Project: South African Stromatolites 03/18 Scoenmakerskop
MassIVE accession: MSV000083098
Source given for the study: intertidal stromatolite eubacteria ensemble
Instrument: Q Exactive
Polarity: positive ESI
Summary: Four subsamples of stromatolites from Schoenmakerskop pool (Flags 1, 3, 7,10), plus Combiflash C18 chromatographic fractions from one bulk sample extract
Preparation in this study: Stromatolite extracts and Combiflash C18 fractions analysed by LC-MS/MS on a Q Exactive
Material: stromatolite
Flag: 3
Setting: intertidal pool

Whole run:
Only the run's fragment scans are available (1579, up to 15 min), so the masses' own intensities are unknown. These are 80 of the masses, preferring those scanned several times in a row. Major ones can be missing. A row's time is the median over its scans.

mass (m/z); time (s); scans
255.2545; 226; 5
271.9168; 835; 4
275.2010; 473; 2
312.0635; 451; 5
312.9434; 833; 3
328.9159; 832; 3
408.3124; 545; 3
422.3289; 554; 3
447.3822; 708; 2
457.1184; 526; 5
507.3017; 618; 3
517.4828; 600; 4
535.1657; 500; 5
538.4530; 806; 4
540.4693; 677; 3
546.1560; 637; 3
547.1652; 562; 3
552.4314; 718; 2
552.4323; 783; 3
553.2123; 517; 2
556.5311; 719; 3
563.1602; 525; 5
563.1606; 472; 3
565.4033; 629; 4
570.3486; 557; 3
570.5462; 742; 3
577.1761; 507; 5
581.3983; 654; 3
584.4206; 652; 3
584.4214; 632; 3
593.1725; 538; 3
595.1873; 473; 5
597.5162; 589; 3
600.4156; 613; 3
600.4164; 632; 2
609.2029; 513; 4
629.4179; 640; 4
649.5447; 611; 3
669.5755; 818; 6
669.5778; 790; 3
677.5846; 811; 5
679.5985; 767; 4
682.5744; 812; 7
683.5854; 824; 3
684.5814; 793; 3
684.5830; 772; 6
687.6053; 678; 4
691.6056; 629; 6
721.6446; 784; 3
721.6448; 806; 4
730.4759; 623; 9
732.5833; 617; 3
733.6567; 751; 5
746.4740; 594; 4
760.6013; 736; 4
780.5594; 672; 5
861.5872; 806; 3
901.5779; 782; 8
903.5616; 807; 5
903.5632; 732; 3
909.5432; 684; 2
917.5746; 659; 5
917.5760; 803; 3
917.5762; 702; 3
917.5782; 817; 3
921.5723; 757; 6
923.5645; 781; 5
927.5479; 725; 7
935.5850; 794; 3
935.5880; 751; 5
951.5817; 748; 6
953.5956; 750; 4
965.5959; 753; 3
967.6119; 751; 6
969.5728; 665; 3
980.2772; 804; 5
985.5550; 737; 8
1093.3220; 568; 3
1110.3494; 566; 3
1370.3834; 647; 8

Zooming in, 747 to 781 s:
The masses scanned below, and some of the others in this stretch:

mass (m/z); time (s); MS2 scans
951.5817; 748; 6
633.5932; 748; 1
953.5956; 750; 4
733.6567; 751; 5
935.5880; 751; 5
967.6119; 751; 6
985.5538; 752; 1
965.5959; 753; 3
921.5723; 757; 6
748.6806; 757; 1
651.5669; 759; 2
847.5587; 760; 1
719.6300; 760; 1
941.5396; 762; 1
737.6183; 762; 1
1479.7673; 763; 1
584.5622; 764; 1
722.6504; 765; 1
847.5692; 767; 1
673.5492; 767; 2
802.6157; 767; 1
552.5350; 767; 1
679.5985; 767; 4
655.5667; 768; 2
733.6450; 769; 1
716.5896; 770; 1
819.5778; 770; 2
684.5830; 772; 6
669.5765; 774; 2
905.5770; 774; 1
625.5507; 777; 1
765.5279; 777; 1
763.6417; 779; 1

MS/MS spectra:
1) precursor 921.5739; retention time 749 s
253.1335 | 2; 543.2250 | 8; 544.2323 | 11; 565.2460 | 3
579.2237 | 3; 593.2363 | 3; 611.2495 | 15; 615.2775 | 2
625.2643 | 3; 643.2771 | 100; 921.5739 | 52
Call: Ion formula probably C55H77N4O8+. Estimated probability 0.58.
Fragment ions: 543.2250: C30H31N4O6+; 544.2323: C32H34NO7+; 611.2495: C34H35N4O7+; 643.2771: C35H39N4O8+; 921.5739: precursor

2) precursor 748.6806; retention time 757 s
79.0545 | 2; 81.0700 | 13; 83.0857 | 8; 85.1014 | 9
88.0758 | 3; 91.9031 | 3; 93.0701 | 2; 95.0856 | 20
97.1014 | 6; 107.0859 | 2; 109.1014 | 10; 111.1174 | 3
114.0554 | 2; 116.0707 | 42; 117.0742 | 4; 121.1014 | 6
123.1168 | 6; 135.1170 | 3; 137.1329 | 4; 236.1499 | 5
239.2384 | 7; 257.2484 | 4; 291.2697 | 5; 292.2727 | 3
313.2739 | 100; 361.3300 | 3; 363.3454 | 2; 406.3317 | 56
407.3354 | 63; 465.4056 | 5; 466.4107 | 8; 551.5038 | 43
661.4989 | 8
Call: Fragments with one fitting formula: 123.1168 C9H15+, 121.1014 C9H13+, 116.0707 C5H10NO2+, 109.1014 C8H13+, 97.1014 C7H13+, 95.0856 C7H11+, 85.1014 C6H13+, 83.0857 C6H11+, 81.0700 C6H9+. No confident formula. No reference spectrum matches.

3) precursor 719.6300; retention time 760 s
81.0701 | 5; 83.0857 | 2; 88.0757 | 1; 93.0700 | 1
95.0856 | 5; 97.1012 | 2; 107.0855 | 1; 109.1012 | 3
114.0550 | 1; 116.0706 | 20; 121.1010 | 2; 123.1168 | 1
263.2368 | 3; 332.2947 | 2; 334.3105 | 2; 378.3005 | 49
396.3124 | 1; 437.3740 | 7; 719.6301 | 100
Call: Ion formula probably C44H83N2O5+. Estimated probability 0.52.
Fragment ions: 81.0701: C6H9+; 83.0857: C6H11+; 95.0856: C7H11+; 109.1012: C8H13+; 116.0706: C5H10NO2+; 263.2368: C18H31O+; 332.2947: C22H38NO+; 378.3005: C23H40NO3+; 437.3740: C26H49N2O3+; 719.6301: precursor

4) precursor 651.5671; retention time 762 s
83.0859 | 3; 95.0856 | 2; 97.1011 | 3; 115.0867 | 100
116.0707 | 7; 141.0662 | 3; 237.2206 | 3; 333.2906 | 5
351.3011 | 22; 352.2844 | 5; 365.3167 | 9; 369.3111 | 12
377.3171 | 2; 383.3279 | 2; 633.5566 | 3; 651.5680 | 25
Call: C39H75N2O5+; most likely C39H74N2O5 as [M+H]+. No structure assigned. Estimated probability 0.98. Likely class: Carboxylic acids and derivatives.
Structure candidates for C39H74N2O5 [M+H]+, most likely first: CCCCCCCCC=CCCCCCCCC(=O)OC(CCCCCCCCCCCCC)CC(=O)NC(CCCN)C(=O)O (in silico) 9%; CCCCCCCCC=CCCCCCCCC(=O)OC(CCCCCCCC)CCCCCCC(=O)NC(CCCN)C(=O)O 7%; something else 84%
Fragment ions: 115.0867: C5H11N2O+; 116.0707: C5H10NO2+; 333.2906: C21H37N2O+; 351.3011: C21H39N2O2+; 352.2844: C21H38NO3+; 365.3167: C22H41N2O2+; 369.3111: C21H41N2O3+; 651.5680: precursor

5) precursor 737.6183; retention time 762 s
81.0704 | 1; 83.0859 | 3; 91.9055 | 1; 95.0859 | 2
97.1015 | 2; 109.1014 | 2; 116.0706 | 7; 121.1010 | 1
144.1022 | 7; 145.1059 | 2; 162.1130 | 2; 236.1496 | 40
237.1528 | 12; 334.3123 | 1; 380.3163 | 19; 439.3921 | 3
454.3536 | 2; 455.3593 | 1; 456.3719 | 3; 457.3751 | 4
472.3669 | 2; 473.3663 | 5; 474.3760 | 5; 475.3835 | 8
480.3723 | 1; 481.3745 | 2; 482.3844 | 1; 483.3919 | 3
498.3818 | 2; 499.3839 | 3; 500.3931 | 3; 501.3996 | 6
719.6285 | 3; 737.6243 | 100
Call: Fragments with one fitting formula: 162.1130 C7H16NO3+, 144.1022 C7H14NO2+, 116.0706 C5H10NO2+, 97.1015 C7H13+, 83.0859 C6H11+. No confident formula. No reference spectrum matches.

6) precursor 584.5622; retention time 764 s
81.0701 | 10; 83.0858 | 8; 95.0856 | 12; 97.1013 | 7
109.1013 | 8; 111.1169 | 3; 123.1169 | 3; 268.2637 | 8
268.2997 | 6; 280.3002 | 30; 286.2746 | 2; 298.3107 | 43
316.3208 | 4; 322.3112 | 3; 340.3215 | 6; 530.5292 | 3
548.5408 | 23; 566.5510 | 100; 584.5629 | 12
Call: C36H74NO4+; most likely C36H73NO4 as [M+H]+. No structure assigned. Estimated probability 0.99.
Fragment ions: 81.0701: C6H9+; 83.0858: C6H11+; 95.0856: C7H11+; 97.1013: C7H13+; 109.1013: C8H13+; 268.2637: C17H34NO+; 268.2997: C18H38N+; 280.3002: C19H38N+; 298.3107: C19H40NO+; 340.3215: C21H42NO2+; 548.5408: C36H70NO2+ (2 H2O lost); 566.5510: C36H72NO3+ (H2O lost); 584.5629: precursor

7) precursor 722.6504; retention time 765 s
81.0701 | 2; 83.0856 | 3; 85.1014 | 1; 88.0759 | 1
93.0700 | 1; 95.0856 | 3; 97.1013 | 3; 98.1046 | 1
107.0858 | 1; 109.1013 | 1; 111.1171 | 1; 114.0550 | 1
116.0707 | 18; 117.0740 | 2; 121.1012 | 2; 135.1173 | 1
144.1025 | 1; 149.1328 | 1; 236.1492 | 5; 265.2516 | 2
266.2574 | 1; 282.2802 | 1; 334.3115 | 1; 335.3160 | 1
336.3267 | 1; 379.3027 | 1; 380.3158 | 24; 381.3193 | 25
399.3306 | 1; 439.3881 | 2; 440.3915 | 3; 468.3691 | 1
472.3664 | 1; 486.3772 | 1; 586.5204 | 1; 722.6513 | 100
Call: Fragments with one fitting formula: 121.1012 C9H13+, 116.0707 C5H10NO2+, 109.1013 C8H13+, 97.1013 C7H13+, 95.0856 C7H11+, 83.0856 C6H11+, 81.0701 C6H9+. No confident formula. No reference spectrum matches.

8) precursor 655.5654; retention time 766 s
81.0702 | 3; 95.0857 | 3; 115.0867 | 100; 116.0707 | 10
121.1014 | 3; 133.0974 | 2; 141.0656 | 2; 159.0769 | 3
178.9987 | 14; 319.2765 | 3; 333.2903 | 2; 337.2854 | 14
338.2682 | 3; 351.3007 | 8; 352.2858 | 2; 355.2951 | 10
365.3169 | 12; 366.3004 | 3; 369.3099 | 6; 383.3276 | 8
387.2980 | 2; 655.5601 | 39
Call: C38H75N2O6+; most likely C38H74N2O6 as [M+H]+. No structure assigned. Estimated probability 0.95. Likely class: Carboxylic acids and derivatives.
Structure candidates for C38H74N2O6 [M+H]+, most likely first: CC(C)CCCCCCCCCCCC(CC(=O)NC(CCCN)C(=O)O)OC(=O)CC(O)CCCCCCCCCCC(C)C (in silico) 9%; CC(C)CCCCCCCCCCCC(O)CC(=O)NC(CCCNC(=O)CC(O)CCCCCCCCCCC(C)C)C(=O)O (in silico) 3%; something else 88%
Fragment ions: 115.0867: C5H11N2O+; 116.0707: C5H10NO2+; 337.2854: C20H37N2O2+; 351.3007: C21H39N2O2+; 355.2951: C20H39N2O3+; 365.3169: C22H41N2O2+; 369.3099: C21H41N2O3+; 383.3276: C22H43N2O3+; 655.5601: precursor

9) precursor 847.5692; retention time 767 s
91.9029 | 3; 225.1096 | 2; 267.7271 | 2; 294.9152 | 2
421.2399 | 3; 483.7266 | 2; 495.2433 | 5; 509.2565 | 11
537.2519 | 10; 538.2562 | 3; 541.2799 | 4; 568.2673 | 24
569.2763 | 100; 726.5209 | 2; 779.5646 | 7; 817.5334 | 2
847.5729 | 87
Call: Ion formula probably C53H75N4O5+. This scan alone may not settle the call. Estimated probability 0.72.
Fragment ions: 509.2565: C31H33N4O3+; 537.2519: C32H33N4O4+; 568.2673: C33H36N4O5+•; 569.2763: C33H37N4O5+; 847.5729: precursor

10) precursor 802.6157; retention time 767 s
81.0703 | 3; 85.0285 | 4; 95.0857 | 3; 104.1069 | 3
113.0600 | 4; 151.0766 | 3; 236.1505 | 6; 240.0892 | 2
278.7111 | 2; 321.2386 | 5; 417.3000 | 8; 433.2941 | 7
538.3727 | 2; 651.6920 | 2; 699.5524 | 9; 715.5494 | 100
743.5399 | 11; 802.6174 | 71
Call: Ion formula probably C46H85NNaO8+. Estimated probability 0.57.
Fragment ions: 113.0600: C6H9O2+; 236.1505: C10H22NO5+; 321.2386: C18H34NaO3+; 743.5399: C43H76NaO8+ (C3H9N lost); 802.6174: precursor

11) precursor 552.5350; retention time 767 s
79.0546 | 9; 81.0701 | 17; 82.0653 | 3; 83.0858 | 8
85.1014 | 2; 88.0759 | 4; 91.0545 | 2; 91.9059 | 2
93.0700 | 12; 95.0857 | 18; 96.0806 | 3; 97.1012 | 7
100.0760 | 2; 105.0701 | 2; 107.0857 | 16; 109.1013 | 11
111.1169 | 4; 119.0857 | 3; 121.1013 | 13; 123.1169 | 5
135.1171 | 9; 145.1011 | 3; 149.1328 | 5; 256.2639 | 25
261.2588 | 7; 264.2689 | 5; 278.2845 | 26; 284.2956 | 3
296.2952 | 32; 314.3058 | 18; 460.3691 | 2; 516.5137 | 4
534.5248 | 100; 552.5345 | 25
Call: C35H70NO3+; most likely C35H69NO3 as [M+H]+. No structure assigned. Estimated probability 0.98.
Fragment ions: 79.0546: C6H7+; 81.0701: C6H9+; 83.0858: C6H11+; 93.0700: C7H9+; 95.0857: C7H11+; 97.1012: C7H13+; 107.0857: C8H11+; 109.1013: C8H13+; 121.1013: C9H13+; 123.1169: C9H15+; 135.1171: C10H15+; 149.1328: C11H17+; 256.2639: C16H34NO+; 261.2588: C19H33+; 264.2689: C18H34N+; 278.2845: C19H36N+; 296.2952: C19H38NO+; 314.3058: C19H40NO2+; 534.5248: C35H68NO2+ (H2O lost); 552.5345: precursor

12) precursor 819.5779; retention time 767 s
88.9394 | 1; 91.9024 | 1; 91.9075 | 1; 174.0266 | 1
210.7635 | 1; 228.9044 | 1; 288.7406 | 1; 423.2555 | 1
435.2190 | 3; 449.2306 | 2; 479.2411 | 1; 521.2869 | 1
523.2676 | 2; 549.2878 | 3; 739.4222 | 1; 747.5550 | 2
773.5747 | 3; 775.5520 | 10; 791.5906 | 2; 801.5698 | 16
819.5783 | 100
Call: Mass differences fit H2O to 801.5698, CH2O2 to 773.5747. No confident formula. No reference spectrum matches.

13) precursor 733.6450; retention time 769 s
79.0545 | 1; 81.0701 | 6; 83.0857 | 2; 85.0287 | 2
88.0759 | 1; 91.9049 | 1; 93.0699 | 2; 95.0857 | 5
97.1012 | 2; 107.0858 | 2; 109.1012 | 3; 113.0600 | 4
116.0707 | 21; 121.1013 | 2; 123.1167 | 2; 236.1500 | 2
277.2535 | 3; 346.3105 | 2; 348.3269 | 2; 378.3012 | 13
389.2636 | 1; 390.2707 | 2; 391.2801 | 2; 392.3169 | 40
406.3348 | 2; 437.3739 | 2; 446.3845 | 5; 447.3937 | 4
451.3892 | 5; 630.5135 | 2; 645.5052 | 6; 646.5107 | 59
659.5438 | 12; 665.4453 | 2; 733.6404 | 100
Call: Fragments with one fitting formula: 116.0707 C5H10NO2+, 113.0600 C6H9O2+, 109.1012 C8H13+, 95.0857 C7H11+, 81.0701 C6H9+. No confident formula. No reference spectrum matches.

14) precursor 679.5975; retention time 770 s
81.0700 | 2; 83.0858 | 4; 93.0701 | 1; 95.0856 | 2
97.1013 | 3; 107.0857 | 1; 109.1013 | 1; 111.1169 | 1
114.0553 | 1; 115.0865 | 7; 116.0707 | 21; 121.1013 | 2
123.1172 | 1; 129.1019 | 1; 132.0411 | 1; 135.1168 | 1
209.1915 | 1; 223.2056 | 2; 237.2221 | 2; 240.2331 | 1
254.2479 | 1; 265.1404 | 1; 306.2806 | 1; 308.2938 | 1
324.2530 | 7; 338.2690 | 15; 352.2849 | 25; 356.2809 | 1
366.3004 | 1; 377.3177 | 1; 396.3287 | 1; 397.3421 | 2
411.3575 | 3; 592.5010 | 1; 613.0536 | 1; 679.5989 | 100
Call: Ion formula probably C41H79N2O5+. Estimated probability 0.59.
Structure candidates for C41H78N2O5 [M+H]+, most likely first: CCCCCCCCC=CCCCCCCCC(=O)OC(CCCCCCCCC)CCCCCCCC(=O)NC(CCCN)C(=O)O 13%; CCCCCCCCC=CCCCCCCCC(=O)OC(CCCCCCCCCCCCCCC)CC(=O)NC(CCCN)C(=O)O (in silico) 4%; something else 83%
Fragment ions: 81.0700: C6H9+; 83.0858: C6H11+; 95.0856: C7H11+; 97.1013: C7H13+; 107.0857: C8H11+; 109.1013: C8H13+; 115.0865: C5H11N2O+; 116.0707: C5H10NO2+; 121.1013: C9H13+; 129.1019: C6H13N2O+; 135.1168: C10H15+; 223.2056: C15H27O+; 237.2221: C16H29O+; 308.2938: C20H38NO+; 324.2530: C19H34NO3+; 338.2690: C20H36NO3+; 352.2849: C21H38NO3+; 356.2809: C20H38NO4+; 366.3004: C22H40NO3+; 377.3177: C23H41N2O2+; 397.3421: C23H45N2O3+; 411.3575: C24H47N2O3+; 679.5989: precursor

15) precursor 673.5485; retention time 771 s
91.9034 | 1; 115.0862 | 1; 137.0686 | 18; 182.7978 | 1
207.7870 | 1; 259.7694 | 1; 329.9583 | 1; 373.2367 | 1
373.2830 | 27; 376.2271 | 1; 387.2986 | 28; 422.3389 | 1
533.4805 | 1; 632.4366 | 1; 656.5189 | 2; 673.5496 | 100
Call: C39H74N2NaO5+; most likely C39H74N2O5 as [M+Na]+. No structure assigned. This ion alone may not settle the call. Estimated probability 0.78.
Fragment ions: 137.0686: C5H10N2NaO+; 373.2367: C21H34NaO4+; 373.2830: C21H38N2NaO2+; 387.2986: C22H40N2NaO2+; 673.5496: precursor

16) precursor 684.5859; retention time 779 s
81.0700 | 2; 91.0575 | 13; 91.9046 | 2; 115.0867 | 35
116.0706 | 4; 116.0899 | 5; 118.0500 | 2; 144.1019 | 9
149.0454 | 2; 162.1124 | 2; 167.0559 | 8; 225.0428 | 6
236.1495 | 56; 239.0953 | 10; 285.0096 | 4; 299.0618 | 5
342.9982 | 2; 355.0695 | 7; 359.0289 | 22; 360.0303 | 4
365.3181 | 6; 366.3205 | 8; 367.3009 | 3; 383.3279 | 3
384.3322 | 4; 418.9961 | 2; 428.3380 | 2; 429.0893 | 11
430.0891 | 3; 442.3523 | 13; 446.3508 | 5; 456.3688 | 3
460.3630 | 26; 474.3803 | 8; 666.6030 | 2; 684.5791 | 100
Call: Fragments with one fitting formula: 116.0706 C5H10NO2+, 115.0867 C5H11N2O+. No confident formula. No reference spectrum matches.

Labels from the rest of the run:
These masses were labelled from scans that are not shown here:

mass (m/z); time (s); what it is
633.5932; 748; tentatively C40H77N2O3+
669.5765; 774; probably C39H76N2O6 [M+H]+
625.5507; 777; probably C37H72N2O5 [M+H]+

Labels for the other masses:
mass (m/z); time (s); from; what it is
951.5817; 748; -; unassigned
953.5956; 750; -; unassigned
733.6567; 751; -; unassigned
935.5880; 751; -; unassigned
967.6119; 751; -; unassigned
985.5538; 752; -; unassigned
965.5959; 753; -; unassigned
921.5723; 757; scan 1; tentatively C55H77N4O8+
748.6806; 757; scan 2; unassigned
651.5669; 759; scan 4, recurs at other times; probably C39H74N2O5 [M+H]+ (perhaps background, or a peak's tail)
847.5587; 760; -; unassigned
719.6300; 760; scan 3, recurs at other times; tentatively C44H83N2O5+ (perhaps background, or a peak's tail)
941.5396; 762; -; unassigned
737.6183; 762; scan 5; unassigned
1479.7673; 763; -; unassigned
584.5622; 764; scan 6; probably C36H73NO4 [M+H]+
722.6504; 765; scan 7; unassigned
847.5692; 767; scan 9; tentatively C53H75N4O5+
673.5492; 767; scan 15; probably C39H74N2O5 [M+Na]+
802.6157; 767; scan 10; tentatively C46H85NNaO8+
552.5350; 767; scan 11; probably C35H69NO3 [M+H]+
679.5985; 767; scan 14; tentatively C41H79N2O5+
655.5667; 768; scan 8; probably C38H74N2O6 [M+H]+
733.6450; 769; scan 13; unassigned
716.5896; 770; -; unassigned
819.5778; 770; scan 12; unassigned
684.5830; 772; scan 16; unassigned
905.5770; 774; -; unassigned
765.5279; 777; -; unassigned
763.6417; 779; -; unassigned